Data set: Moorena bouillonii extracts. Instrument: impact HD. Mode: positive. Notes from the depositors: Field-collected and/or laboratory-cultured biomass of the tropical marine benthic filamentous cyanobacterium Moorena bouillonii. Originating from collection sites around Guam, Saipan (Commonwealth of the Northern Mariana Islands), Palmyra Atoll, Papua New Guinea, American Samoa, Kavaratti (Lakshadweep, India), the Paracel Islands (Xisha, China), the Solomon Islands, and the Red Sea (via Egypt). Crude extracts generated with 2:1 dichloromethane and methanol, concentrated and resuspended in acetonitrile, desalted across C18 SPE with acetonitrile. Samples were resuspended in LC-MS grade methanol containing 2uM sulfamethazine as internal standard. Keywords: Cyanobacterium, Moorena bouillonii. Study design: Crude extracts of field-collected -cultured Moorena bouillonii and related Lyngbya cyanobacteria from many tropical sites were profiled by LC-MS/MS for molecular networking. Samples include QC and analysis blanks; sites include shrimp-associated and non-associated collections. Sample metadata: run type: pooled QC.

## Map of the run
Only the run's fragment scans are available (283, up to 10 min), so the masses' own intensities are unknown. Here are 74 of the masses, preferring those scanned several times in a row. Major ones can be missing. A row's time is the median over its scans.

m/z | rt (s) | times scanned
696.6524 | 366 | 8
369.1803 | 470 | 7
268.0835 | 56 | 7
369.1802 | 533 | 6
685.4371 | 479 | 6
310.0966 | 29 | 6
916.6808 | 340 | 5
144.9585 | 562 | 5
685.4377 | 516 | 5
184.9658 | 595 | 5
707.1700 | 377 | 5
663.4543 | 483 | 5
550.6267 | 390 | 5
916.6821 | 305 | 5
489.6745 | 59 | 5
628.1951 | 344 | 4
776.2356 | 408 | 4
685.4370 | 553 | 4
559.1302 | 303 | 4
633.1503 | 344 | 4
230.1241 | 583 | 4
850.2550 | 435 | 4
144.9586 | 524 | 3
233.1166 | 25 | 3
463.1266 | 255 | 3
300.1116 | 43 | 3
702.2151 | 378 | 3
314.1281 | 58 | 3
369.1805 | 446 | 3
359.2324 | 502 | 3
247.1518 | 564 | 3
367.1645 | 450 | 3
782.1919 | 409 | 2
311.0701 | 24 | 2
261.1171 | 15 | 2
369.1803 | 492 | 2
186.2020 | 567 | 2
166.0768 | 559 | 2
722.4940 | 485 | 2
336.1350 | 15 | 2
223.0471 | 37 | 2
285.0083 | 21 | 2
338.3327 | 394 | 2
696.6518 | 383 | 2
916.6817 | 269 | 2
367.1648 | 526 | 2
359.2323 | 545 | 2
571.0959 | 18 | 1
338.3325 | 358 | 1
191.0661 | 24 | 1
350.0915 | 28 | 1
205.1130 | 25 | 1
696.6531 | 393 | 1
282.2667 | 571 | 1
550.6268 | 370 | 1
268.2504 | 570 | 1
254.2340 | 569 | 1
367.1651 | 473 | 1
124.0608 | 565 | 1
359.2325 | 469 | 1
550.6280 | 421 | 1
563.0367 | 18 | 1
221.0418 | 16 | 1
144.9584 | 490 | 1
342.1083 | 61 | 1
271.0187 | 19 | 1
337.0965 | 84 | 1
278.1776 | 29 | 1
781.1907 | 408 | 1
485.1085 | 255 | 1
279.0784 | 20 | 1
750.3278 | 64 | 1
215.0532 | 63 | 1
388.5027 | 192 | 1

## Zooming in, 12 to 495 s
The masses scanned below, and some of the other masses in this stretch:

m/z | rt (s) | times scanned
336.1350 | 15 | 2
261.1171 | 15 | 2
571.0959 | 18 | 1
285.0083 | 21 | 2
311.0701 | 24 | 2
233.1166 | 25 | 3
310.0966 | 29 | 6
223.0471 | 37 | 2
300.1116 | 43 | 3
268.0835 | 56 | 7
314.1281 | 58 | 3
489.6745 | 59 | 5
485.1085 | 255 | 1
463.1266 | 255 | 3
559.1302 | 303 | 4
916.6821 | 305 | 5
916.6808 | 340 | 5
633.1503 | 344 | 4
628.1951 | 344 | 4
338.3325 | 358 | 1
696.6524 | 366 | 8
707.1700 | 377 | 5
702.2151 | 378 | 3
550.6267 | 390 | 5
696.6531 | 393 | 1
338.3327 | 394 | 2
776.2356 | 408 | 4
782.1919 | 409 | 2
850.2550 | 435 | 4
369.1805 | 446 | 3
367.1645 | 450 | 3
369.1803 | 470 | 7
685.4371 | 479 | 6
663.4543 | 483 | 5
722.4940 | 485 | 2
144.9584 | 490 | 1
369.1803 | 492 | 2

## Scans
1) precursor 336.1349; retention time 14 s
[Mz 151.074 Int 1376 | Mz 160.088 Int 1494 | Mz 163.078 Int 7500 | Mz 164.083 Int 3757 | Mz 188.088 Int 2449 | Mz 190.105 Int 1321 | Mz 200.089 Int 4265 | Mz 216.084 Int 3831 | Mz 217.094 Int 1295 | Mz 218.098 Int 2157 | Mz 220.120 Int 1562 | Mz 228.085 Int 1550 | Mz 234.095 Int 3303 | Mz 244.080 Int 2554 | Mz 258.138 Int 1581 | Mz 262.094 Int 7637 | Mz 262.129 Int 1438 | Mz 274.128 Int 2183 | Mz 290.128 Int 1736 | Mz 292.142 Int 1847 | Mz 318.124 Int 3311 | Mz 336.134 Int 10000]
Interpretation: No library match. No confident formula. Neutral losses: H2O to 318.124, CH2O2 to 290.128.

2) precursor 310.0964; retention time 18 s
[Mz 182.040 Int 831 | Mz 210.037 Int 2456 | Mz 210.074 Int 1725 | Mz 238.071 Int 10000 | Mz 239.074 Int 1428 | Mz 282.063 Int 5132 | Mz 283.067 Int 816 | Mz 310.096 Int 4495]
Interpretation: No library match. Formula candidates: C11H20NO7S+ 0.08. Neutral losses: C2H4 to 282.063.

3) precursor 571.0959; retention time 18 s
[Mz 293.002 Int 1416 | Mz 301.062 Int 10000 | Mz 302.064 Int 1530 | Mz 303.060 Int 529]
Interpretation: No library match. No confident formula.

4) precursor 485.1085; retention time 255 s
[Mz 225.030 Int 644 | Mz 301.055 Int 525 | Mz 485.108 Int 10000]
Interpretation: Reads as siloxane background ion. A better scan would help confirm this. (p = 0.93)

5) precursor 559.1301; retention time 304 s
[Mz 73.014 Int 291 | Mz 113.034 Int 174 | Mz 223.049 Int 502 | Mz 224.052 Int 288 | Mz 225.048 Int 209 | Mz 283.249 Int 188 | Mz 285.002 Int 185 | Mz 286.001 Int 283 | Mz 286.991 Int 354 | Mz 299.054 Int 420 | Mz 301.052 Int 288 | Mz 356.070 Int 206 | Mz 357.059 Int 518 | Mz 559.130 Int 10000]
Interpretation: Best ion formula, uncertain: C26H25ClN6NaO3S+. A better scan would help confirm this. (p = 0.70).
Peak formulas, by exact mass:
- 559.130 precursor
- 299.054 C15H8N4NaO2+
Structure candidates for C26H25ClN6O3S [M+Na]+, most likely first:
- N#CCCN(C1CCCC1)S(=O)(=O)c1ccc(Nc2ncc3c(n2)-c2ccc(Cl)cc2NC(=O)C3)cc1 0.08
- [C-]#[N+]CCN(C1CCCC1)S(=O)(=O)c1ccc(Nc2ncc3c(n2)-c2ccc(Cl)cc2NC(=O)C3)cc1 0.03
- not listed 0.89

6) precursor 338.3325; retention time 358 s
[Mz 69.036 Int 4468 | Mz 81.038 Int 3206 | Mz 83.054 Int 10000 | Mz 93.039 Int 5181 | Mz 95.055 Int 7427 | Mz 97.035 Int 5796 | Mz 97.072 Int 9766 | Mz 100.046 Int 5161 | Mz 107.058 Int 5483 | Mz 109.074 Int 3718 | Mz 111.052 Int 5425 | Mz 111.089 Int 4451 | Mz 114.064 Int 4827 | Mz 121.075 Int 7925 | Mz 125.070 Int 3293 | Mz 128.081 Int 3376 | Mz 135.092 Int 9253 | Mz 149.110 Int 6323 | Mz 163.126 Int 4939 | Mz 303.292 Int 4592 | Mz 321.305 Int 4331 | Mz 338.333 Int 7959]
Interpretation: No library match. No confident formula. Neutral losses: NH3 to 321.305. By mass alone: 135.092 C8H11N2+, 128.081 C5H10N3O+.

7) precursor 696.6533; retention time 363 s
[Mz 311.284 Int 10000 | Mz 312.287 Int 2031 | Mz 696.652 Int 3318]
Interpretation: Best ion formula, uncertain: C43H86NO5+. A better scan would help confirm this.

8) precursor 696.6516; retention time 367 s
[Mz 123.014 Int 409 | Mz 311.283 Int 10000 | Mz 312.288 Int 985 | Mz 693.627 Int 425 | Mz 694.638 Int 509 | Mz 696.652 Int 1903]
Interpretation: Best ion formula, uncertain: C43H86NO5+. A better scan would help confirm this.

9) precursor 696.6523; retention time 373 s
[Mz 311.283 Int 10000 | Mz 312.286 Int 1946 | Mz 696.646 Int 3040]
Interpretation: Best ion formula, uncertain: C43H86NO5+. A better scan would help confirm this. (p = 0.74)

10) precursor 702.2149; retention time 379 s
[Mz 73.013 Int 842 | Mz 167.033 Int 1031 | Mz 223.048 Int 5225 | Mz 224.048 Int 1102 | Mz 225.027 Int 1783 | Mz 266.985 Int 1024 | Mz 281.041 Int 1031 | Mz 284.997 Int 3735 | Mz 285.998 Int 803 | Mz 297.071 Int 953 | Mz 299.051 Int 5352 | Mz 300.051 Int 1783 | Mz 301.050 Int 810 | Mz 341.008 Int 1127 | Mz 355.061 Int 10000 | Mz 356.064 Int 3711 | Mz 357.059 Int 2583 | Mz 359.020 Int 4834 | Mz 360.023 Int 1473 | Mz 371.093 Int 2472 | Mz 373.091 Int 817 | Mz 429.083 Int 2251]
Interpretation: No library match. Formula candidates: C32H36N3O15+ 0.24.

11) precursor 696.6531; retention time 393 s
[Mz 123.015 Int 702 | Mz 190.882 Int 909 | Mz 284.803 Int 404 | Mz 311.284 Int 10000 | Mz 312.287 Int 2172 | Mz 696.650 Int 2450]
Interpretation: Best ion formula, uncertain: C43H86NO5+. A better scan would help confirm this.

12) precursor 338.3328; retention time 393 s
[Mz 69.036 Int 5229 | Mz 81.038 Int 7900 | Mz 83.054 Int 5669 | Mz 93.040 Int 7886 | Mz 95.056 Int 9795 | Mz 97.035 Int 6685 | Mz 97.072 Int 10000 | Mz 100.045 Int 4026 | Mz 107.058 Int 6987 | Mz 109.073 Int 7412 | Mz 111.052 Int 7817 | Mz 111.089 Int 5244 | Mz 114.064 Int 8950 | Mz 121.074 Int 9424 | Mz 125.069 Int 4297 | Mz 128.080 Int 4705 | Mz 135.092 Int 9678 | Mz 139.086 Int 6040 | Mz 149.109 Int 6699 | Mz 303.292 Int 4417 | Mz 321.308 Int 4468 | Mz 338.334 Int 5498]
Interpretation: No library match. No confident formula. By mass alone: 135.092 C8H11N2+.

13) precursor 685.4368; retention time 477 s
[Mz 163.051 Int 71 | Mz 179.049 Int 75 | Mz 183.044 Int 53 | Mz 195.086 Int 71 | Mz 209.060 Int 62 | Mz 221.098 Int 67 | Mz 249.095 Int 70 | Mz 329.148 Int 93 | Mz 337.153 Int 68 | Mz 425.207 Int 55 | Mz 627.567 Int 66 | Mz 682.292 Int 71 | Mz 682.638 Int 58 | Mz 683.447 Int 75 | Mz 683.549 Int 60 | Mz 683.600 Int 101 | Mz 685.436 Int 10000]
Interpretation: Composition C42H63NaO4P+; not identified further. Another ion of the same compound would help confirm this.

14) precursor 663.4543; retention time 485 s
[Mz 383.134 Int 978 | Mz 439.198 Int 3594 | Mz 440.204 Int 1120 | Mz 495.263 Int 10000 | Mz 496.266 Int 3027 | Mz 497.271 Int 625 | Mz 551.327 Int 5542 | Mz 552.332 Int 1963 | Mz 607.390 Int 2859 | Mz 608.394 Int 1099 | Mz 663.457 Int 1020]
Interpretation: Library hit: Tris(2,4-di-tert-butylphenyl)phosphate; C42H63O4P; [M+H]+; CC(C)(C)c1ccc(OP(=O)(Oc2ccc(C(C)(C)C)cc2C(C)(C)C)Oc2ccc(C(C)(C)C)cc2C(C)(C)C)c(C(C)(C)C)c1. Compound class: Organic acids and derivatives / Organic phosphoric acids and derivatives.
Peak formulas, by exact mass:
- 663.457 precursor
- 607.390 C38H56O4P+
- 551.327 C34H48O4P+

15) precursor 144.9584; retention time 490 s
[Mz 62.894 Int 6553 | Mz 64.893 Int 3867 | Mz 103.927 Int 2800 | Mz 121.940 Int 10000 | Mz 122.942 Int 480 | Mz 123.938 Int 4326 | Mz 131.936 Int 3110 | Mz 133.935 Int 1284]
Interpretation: Reads as inorganic or metal-containing ion. (p = 0.80)

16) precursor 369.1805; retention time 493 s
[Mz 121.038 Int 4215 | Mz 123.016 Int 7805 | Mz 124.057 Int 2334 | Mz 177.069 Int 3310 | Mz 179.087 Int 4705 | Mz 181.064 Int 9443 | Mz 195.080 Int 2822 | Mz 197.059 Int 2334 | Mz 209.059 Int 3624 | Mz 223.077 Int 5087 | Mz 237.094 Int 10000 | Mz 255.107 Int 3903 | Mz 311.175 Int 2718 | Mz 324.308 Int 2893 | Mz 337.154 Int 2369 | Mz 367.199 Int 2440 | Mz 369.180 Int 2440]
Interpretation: Best ion formula, uncertain: C21H25N2O4+. A better scan would help confirm this.

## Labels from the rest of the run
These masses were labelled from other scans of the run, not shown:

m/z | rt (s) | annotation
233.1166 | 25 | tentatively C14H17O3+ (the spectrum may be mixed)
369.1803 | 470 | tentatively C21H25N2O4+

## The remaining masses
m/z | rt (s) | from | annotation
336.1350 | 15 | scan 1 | not assigned
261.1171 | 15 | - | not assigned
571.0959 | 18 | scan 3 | not assigned
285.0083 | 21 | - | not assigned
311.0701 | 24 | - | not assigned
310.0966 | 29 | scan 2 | not assigned
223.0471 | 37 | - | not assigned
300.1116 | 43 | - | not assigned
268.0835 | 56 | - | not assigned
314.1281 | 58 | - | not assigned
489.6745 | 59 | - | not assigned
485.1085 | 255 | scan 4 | probably a siloxane background ion
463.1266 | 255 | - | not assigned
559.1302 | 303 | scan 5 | tentatively C26H25ClN6NaO3S+
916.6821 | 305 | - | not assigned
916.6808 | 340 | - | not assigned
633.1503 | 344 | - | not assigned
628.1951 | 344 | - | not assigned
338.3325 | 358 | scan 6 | not assigned
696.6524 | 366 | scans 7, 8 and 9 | tentatively C43H86NO5+
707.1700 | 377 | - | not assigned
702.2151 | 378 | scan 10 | not assigned
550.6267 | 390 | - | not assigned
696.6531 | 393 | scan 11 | tentatively C43H86NO5+
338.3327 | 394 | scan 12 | not assigned
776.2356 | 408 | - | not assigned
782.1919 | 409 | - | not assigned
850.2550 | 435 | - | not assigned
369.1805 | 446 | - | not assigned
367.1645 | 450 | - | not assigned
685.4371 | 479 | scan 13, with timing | probably [M+Na]+ of the molecule that gives 663.4543 (putatively Tris(2,4-di-tert-butylphenyl)phosphate), usually a lab contaminant
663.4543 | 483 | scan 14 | putatively Tris(2,4-di-tert-butylphenyl)phosphate, C42H63O4P [M+H]+, usually a lab contaminant
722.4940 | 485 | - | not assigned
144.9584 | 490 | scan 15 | probably an inorganic or metal-containing ion
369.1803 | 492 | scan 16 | tentatively C21H25N2O4+

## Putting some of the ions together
- At 483 s, 2 masses probably come from one molecule, putatively Tris(2,4-di-tert-butylphenyl)phosphate (C42H63O4P), usually a lab contaminant: 663.4543 [M+H]+ and 685.4371 [M+Na]+.